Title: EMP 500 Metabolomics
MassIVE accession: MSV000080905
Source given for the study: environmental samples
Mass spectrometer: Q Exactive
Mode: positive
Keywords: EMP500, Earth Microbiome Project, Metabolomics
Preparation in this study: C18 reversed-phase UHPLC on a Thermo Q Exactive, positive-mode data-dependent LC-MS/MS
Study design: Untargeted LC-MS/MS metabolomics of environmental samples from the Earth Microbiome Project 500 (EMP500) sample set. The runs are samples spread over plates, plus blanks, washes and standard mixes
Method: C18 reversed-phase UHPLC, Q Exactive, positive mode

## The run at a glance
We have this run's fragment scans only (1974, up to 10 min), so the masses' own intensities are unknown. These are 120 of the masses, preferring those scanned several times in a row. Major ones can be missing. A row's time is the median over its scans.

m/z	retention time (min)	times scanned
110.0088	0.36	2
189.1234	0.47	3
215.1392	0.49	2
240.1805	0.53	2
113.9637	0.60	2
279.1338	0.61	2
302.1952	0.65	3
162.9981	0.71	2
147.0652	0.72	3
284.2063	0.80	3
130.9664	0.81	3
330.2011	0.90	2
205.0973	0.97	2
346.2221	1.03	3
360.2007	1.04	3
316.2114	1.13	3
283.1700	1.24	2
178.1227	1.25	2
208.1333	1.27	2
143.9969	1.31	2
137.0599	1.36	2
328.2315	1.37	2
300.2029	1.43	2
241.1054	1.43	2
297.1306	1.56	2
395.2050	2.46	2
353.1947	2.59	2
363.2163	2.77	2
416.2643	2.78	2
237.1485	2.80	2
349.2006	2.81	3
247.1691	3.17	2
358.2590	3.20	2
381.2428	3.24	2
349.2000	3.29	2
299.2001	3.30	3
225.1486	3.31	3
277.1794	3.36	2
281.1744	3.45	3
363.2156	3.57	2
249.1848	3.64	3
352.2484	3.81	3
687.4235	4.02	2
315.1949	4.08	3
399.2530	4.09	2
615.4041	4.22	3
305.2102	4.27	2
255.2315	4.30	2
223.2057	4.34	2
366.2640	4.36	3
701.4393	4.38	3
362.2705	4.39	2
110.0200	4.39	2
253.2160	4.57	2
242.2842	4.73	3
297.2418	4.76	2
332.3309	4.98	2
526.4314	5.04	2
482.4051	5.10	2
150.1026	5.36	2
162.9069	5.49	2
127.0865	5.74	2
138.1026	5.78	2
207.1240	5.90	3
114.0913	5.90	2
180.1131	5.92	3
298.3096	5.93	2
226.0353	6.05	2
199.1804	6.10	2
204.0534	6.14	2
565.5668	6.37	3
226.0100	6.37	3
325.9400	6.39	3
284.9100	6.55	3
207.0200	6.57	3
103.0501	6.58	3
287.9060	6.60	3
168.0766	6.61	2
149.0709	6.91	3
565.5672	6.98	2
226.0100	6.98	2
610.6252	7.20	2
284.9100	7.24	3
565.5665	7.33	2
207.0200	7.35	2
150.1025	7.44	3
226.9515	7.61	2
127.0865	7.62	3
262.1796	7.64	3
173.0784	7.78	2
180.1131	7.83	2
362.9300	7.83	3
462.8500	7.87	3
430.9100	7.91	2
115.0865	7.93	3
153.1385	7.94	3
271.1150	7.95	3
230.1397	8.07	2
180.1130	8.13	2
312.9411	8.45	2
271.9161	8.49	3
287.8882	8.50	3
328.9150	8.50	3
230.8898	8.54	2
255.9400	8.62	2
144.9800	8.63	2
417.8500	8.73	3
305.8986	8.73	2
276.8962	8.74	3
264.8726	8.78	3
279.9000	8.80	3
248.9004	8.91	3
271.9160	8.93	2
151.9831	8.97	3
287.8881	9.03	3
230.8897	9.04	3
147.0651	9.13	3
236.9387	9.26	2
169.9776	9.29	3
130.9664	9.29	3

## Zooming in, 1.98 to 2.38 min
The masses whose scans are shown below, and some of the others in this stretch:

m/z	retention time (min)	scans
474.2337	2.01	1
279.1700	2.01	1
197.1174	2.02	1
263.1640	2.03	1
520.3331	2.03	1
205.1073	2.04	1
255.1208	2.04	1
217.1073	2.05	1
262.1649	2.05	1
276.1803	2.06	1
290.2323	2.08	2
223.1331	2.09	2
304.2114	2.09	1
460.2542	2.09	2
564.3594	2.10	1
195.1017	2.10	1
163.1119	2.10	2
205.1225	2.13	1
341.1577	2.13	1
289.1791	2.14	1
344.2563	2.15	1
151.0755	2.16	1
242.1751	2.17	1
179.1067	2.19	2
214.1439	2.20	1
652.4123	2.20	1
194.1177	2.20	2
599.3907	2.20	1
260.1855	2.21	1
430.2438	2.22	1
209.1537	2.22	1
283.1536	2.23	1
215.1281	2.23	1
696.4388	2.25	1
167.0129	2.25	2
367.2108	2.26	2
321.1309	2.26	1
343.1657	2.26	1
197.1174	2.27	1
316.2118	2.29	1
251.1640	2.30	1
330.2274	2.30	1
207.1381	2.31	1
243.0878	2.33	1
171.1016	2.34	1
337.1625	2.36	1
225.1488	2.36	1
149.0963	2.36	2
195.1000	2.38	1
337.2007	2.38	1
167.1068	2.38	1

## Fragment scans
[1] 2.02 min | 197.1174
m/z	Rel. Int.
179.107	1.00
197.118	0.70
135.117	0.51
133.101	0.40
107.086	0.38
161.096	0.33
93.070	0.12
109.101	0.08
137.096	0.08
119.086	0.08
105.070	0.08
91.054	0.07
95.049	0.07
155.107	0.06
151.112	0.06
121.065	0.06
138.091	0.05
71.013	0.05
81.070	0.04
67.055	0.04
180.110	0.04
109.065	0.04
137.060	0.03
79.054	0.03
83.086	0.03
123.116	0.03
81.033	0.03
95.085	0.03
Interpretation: Level 2: Loliolide | C11H16O3 | [M+H]+ | CC1(C)CC(O)CC2(C)OC(=O)C=C12.
Assigned peaks: 79.054 C6H7+; 81.070 C6H9+; 91.054 C7H7+; 93.070 C7H9+; 95.049 C6H7O+; 95.085 C7H11+; 105.070 C8H9+; 107.086 C8H11+; 109.065 C7H9O+; 109.101 C8H13+; 119.086 C9H11+; 121.065 C8H9O+; 123.116 C9H15+; 133.101 C10H13+; 135.117 C10H15+; 137.060 C8H9O2+; 137.096 C9H13O+; 151.112 C10H15O+; 161.096 C11H13O+; 179.107 C11H15O2+; 197.118 C11H17O3+ precursor

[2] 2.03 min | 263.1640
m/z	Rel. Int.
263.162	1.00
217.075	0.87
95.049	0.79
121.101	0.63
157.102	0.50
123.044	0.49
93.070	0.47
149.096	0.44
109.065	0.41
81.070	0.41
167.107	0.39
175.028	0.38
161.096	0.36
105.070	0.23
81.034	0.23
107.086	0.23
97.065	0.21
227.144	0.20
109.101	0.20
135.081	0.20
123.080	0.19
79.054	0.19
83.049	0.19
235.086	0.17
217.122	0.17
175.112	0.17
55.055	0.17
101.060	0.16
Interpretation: Losses from the precursor: 2 H2O to 227.144, C2H6O to 217.122. By mass alone: 157.102 C12H13+, 121.101 C9H13+, 109.101 C8H13+, 109.065 C7H9O+, 107.086 C8H11+, 105.070 C8H9+, 101.060 C5H9O2+, 93.070 C7H9+, 81.070 C6H9+, 81.034 C5H5O+, 79.054 C6H7+, 55.055 C4H7+. Formula: undetermined. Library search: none.

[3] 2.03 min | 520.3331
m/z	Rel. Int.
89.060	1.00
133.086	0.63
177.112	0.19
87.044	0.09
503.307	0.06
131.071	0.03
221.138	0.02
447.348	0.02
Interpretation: [M+NH4]+ of undecaethylene glycol (C22H46O12); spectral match. OCCOCCOCCOCCOCCOCCOCCOCCOCCOCCOCCO. Class: Organooxygen compounds.
Assigned peaks: 87.044 C4H7O2+; 89.060 C4H9O2+ from *CCOCCO; 131.071 C6H11O3+; 133.086 C6H13O3+ from *CCOCCOCCO; 177.112 C8H17O4+ from *CCOCCOCCOCCO; 221.138 C10H21O5+ from *CCOCCOCCOCCOCCO; 503.307 C22H47O12+

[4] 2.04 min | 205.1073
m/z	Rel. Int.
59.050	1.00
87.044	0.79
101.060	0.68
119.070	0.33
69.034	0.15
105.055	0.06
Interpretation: Likely formula C9H16O5 ([M+H]+, ion C9H17O5+).
Assigned peaks: 59.050 C3H7O+; 69.034 C4H5O+; 87.044 C4H7O2+; 101.060 C5H9O2+; 105.055 C4H9O3+; 119.070 C5H11O3+
Candidates for C9H16O5 [M+H]+, with the chance of each: [(2R)-4-methoxy-4-oxobutan-2-yl] (3R)-3-hydroxybutanoate, COC(=O)CC(C)OC(=O)CC(C)O (in silico): 11%; not listed: 89%

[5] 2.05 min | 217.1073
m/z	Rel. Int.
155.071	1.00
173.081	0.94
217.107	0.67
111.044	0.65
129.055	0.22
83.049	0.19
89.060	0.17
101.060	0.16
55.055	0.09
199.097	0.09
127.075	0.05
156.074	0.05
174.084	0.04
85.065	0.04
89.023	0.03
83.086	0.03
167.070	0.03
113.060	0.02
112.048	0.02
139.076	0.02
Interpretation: The ion is C10H17O5+.
Assigned peaks: 55.055 C4H7+; 83.049 C5H7O+; 89.060 C4H9O2+; 101.060 C5H9O2+; 111.044 C6H7O2+; 127.075 C7H11O2+; 129.055 C6H9O3+; 155.071 C8H11O3+; 173.081 C8H13O4+; 199.097 C10H15O4+; 217.107 C10H17O5+ precursor

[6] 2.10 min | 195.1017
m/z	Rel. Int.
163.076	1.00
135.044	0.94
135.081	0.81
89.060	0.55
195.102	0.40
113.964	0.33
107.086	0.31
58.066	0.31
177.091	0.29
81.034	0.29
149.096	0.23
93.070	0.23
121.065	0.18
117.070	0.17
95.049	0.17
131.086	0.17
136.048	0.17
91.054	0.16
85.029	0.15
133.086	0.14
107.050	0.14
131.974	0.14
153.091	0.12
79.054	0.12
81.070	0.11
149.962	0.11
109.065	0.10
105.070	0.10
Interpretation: The ion is C11H15O3+.
Assigned peaks: 79.054 C6H7+; 81.034 C5H5O+; 81.070 C6H9+; 85.029 C4H5O2+; 91.054 C7H7+; 93.070 C7H9+; 95.049 C6H7O+; 105.070 C8H9+; 107.050 C7H7O+; 107.086 C8H11+; 109.065 C7H9O+; 117.070 C9H9+; 121.065 C8H9O+; 131.086 C10H11+; 135.044 C8H7O2+; 135.081 C9H11O+; 149.096 C10H13O+; 153.091 C9H13O2+; 163.076 C10H11O2+; 177.091 C11H13O2+; 195.102 C11H15O3+ precursor

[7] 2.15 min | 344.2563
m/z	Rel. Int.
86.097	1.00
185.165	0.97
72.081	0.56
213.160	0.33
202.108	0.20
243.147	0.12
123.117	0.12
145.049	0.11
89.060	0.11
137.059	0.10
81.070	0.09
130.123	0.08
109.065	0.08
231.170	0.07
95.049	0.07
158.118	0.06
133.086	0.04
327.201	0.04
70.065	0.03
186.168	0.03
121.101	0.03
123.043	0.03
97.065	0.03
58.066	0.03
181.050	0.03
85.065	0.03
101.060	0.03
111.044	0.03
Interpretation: Likely formula C17H33N3O4 ([M+H]+, ion C17H34N3O4+).
Assigned peaks: 72.081 C4H10N+; 81.070 C6H9+; 86.097 C5H12N+; 95.049 C6H7O+; 109.065 C7H9O+; 123.117 C9H15+; 130.123 C7H16NO+; 137.059 C8H9O2+; 145.049 C6H9O4+; 158.118 C8H16NO2+; 185.165 C10H21N2O+; 202.108 C9H16NO4+; 213.160 C11H21N2O2+; 231.170 C11H23N2O3+

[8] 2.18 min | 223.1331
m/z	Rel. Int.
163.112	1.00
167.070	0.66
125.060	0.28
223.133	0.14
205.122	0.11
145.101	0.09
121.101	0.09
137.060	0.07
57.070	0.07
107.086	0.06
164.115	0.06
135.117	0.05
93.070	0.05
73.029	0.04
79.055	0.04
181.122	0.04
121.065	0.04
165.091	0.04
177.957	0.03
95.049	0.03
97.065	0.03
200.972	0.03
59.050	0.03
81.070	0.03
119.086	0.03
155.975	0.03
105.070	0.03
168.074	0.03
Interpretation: The ion is C13H19O3+.
Assigned peaks: 57.070 C4H9+; 73.029 C3H5O2+; 93.070 C7H9+; 107.086 C8H11+; 121.101 C9H13+; 125.060 C7H9O2+; 135.117 C10H15+; 137.060 C8H9O2+; 145.101 C11H13+; 163.112 C11H15O+; 167.070 C9H11O3+; 205.122 C13H17O2+; 223.133 C13H19O3+ precursor

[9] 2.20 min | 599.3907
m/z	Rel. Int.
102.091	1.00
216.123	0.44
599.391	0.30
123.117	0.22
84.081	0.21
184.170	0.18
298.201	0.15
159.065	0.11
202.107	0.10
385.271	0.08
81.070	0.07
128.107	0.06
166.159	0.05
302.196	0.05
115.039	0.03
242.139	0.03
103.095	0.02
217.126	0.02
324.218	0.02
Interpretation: By mass alone: 166.159 C11H20N+, 123.117 C9H15+, 84.081 C5H10N+, 81.070 C6H9+. Tentative formulas, best first: C31H55N2O9+, score 0.09. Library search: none.

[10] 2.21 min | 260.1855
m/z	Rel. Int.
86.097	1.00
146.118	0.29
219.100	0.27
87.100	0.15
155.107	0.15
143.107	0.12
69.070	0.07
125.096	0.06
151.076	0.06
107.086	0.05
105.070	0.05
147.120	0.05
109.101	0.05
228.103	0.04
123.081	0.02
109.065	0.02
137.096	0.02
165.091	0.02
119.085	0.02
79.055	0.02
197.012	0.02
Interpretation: Tentative composition C13H26NO4+. Class: Carboxylic acids and derivatives.
Assigned peaks: 69.070 C5H9+; 86.097 C5H12N+; 105.070 C8H9+; 107.086 C8H11+; 109.101 C8H13+; 125.096 C8H13O+; 143.107 C8H15O2+; 146.118 C7H16NO2+; 155.107 C9H15O2+

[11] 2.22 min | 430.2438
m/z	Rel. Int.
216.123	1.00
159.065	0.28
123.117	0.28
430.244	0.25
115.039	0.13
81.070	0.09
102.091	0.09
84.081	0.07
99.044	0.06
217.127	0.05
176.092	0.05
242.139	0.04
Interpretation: [M+H]+ of C21H35NO8, probably COC(=O)CCC(=O)OCCN1C(C)(C)CC(OC(=O)CCC(=O)OC)CC1(C)C. Class: Carboxylic acids and derivatives.
Assigned peaks: 81.070 C6H9+; 84.081 C5H10N+ tetrahydropyridinium (piperidine type); 99.044 C5H7O2+; 102.091 C5H12NO+; 115.039 C5H7O3+ from *C(=O)CCC(=O)OC; 123.117 C9H15+; 159.065 C7H11O4+ from *CCOC(=O)CCC(=O)OC; 176.092 C7H14NO4+; 216.123 C10H18NO4+; 430.244 C21H36NO8+ precursor
Candidates for C21H35NO8 [M+H]+, with the chance of each: COC(=O)CCC(=O)OCCN1C(C)(C)CC(OC(=O)CCC(=O)OC)CC1(C)C: 78%; not listed: 22%

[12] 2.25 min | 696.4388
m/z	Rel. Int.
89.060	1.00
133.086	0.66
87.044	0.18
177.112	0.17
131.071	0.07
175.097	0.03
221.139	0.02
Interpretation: [M+NH4]+ of C30H62O16, probably HO-PEG15-OH, OCCOCCOCCOCCOCCOCCOCCOCCOCCOCCOCCOCCOCCOCCOCCO.
Assigned peaks: 87.044 C4H7O2+; 89.060 C4H9O2+ from *CCOCCO; 131.071 C6H11O3+; 133.086 C6H13O3+ from *CCOCCOCCO; 177.112 C8H17O4+ from *CCOCCOCCOCCO
Candidates for C30H62O16 [M+NH4]+, with the chance of each: HO-PEG15-OH, OCCOCCOCCOCCOCCOCCOCCOCCOCCOCCOCCOCCOCCOCCOCCO: 89%; not listed: 11%

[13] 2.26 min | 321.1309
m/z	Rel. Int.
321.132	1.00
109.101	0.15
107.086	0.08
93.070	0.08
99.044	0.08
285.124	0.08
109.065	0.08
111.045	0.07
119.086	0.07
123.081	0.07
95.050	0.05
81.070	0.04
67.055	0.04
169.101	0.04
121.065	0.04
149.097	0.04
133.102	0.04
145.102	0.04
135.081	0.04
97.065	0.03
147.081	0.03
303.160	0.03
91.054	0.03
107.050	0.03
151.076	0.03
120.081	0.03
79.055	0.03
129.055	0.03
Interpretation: By mass alone: 169.101 C13H13+, 149.097 C10H13O+, 145.102 C11H13+, 135.081 C9H11O+, 133.102 C10H13+, 129.055 C6H9O3+, 123.081 C8H11O+, 121.065 C8H9O+, 120.081 C8H10N+, 119.086 C9H11+, 111.045 C6H7O2+, 109.101 C8H13+, 109.065 C7H9O+, 107.086 C8H11+, 107.050 C7H7O+, 99.044 C5H7O2+, 95.050 C6H7O+, 93.070 C7H9+, 91.054 C7H7+, 81.070 C6H9+, 79.055 C6H7+, 67.055 C5H7+. Formula: undetermined. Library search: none.

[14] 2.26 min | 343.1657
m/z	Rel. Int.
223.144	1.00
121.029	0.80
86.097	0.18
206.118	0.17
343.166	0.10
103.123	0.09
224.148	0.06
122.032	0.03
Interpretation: Likely formula C19H22N2O4 ([M+H]+, ion C19H23N2O4+).
Assigned peaks: 86.097 C5H12N+; 103.123 C5H15N2+; 121.029 C7H5O2+; 206.118 C12H16NO2+; 223.144 C12H19N2O2+; 343.166 C19H23N2O4+ precursor
Candidates for C19H22N2O4 [M+H]+, with the chance of each: CC(C)(CNC(=O)c1ccccc1O)CNC(=O)c1ccccc1O: 42%; 2-hydroxy-N-[5-[(2-hydroxybenzoyl)amino]pentyl]benzamide, O=C(NCCCCCNC(=O)c1ccccc1O)c1ccccc1O: 21%; not listed: 37%

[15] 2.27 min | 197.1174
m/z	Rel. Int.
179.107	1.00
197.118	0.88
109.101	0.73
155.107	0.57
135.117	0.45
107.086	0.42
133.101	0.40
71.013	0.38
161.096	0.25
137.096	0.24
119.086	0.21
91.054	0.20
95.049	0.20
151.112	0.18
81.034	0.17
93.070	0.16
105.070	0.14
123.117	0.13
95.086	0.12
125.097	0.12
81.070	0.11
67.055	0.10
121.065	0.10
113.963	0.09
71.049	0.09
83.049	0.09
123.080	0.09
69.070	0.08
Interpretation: C11H16O3, [M+H]+: Loliolide or an isomer (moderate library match). C1(C)(C)CC(O)CC2(C)OC(=O)C=C12. Compound class: Organoheterocyclic compounds / Benzofurans.
Assigned peaks: 81.070 C6H9+; 83.049 C5H7O+; 91.054 C7H7+; 93.070 C7H9+; 95.049 C6H7O+; 95.086 C7H11+; 105.070 C8H9+; 107.086 C8H11+; 109.101 C8H13+; 119.086 C9H11+; 121.065 C8H9O+; 123.080 C8H11O+; 123.117 C9H15+; 133.101 C10H13+; 135.117 C10H15+; 137.096 C9H13O+; 151.112 C10H15O+; 161.096 C11H13O+; 179.107 C11H15O2+; 197.118 C11H17O3+ precursor

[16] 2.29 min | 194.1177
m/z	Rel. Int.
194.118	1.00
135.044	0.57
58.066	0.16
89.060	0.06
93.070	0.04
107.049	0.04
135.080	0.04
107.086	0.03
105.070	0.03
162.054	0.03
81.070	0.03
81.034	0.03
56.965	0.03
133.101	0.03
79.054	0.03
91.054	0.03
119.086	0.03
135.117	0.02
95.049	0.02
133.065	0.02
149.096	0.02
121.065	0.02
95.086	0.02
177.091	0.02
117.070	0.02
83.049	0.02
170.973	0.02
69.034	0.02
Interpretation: The ion is C11H16NO2+.
Assigned peaks: 58.066 C3H8N+; 79.054 C6H7+; 81.034 C5H5O+; 81.070 C6H9+; 91.054 C7H7+; 93.070 C7H9+; 95.049 C6H7O+; 105.070 C8H9+; 107.049 C7H7O+; 107.086 C8H11+; 119.086 C9H11+; 133.101 C10H13+; 135.044 C8H7O2+; 135.080 C9H11O+; 135.117 C10H15+; 194.118 C11H16NO2+ precursor

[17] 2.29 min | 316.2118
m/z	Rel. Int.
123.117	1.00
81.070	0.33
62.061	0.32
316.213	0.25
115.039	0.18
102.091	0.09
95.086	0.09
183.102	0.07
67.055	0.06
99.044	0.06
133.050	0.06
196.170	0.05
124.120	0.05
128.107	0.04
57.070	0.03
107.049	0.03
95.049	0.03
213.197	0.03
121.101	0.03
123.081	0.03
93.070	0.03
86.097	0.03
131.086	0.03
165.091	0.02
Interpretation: Likely formula C16H29NO5 ([M+H]+, ion C16H30NO5+). Class: Fatty Acyls.
Assigned peaks: 62.061 C2H8NO+; 67.055 C5H7+; 81.070 C6H9+; 95.086 C7H11+; 99.044 C5H7O2+; 102.091 C5H12NO+; 115.039 C5H7O3+; 123.117 C9H15+; 133.050 C5H9O4+; 183.102 C10H15O3+; 196.170 C12H22NO+; 316.213 C16H30NO5+ precursor
Candidates for C16H29NO5 [M+H]+, with the chance of each: COC(=O)CCC(=O)OC1CC(C)(C)N(CCO)C(C)(C)C1 (in silico): 16%; COC(=O)CCC(=O)OCCN1C(C)(C)CC(O)CC1(C)C: 6%; not listed: 78%

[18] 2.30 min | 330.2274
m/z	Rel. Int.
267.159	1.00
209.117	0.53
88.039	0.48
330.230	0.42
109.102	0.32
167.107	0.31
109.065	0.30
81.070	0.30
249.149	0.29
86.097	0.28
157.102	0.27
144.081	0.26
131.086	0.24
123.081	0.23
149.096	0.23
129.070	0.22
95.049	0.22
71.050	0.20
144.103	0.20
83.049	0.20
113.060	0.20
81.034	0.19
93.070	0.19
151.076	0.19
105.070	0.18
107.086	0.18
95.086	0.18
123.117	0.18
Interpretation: Tentative composition C17H32NO5+.
Assigned peaks: 71.050 C4H7O+; 81.034 C5H5O+; 81.070 C6H9+; 83.049 C5H7O+; 86.097 C5H12N+; 88.039 C3H6NO2+; 93.070 C7H9+; 95.049 C6H7O+; 95.086 C7H11+; 105.070 C8H9+; 107.086 C8H11+; 109.065 C7H9O+; 109.102 C8H13+; 113.060 C6H9O2+; 123.081 C8H11O+; 123.117 C9H15+; 129.070 C10H9+; 131.086 C10H11+; 144.081 C10H10N+; 144.103 C7H14NO2+; 149.096 C10H13O+; 151.076 C9H11O2+; 157.102 C12H13+; 167.107 C10H15O2+; 249.149 C15H21O3+; 267.159 C15H23O4+; 330.230 C17H32NO5+ precursor

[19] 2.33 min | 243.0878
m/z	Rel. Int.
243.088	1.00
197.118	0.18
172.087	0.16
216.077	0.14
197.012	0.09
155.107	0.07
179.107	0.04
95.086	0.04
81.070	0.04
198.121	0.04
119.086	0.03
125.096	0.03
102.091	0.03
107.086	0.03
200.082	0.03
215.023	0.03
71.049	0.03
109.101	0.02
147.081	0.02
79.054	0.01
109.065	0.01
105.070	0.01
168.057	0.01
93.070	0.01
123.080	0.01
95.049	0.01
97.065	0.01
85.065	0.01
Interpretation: Tentative composition C12H11N4O2+.

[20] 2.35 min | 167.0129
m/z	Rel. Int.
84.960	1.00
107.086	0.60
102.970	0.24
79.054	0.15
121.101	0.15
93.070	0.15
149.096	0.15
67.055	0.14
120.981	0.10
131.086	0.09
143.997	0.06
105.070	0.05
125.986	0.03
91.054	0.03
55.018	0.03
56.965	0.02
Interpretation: Likely calcium adduct ion: CaC5H7N2O2+. A better scan would help confirm this.

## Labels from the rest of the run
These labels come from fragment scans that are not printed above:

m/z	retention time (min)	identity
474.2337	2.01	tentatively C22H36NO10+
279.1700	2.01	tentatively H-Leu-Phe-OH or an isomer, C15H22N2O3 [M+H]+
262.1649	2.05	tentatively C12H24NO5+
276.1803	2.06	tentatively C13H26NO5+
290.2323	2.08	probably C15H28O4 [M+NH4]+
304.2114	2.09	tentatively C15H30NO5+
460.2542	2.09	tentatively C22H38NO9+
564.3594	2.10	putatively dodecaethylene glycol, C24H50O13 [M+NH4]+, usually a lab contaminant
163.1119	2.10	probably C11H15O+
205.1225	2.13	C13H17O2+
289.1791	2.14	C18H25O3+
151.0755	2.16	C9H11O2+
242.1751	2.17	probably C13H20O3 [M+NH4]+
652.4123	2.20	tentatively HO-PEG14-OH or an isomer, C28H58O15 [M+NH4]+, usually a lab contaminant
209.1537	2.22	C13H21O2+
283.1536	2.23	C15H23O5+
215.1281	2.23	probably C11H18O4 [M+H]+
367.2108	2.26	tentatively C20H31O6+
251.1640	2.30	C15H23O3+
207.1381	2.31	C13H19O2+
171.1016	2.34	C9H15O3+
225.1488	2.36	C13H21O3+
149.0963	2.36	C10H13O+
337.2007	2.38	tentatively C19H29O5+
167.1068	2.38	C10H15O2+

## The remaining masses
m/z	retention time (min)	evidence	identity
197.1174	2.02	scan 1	putatively Loliolide, C11H16O3 [M+H]+
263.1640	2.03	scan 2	unassigned
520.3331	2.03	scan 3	putatively undecaethylene glycol, C22H46O12 [M+NH4]+, usually a lab contaminant
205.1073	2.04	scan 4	probably C9H16O5 [M+H]+
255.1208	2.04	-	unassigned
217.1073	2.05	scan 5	C10H17O5+
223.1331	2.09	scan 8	C13H19O3+
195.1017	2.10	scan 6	C11H15O3+
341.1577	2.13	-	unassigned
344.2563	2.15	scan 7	probably C17H33N3O4 [M+H]+
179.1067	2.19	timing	probably [M+H-H2O]+ of the molecule that gives 197.1174 (tentatively Loliolide or an isomer)
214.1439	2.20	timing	probably [M+NH4]+ of the molecule that gives 197.1174 (tentatively Loliolide or an isomer)
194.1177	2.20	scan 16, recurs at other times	C11H16NO2+ (perhaps background, or a peak's tail)
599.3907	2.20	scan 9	unassigned
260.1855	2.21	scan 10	tentatively C13H26NO4+
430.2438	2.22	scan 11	likely COC(=O)CCC(=O)OCCN1C(C)(C)CC(OC(=O)CCC(=O)OC)CC1(C)C, C21H35NO8 [M+H]+, usually a lab contaminant
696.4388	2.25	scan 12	likely HO-PEG15-OH, C30H62O16 [M+NH4]+, usually a lab contaminant
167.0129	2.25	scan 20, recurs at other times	probably a calcium adduct ion (perhaps background, or a peak's tail)
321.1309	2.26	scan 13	unassigned
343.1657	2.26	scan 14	probably C19H22N2O4 [M+H]+
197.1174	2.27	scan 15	tentatively Loliolide or an isomer, C11H16O3 [M+H]+
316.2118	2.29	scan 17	probably C16H29NO5 [M+H]+
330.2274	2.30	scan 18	tentatively C17H32NO5+
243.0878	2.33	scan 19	tentatively C12H11N4O2+
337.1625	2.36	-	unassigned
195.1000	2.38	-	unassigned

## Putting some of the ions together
- At 2.27 min, 3 masses probably come from one molecule, tentatively Loliolide or an isomer (C11H16O3): 197.1174 [M+H]+, 214.1439 [M+NH4]+ and 179.1067 [M+H-H2O]+.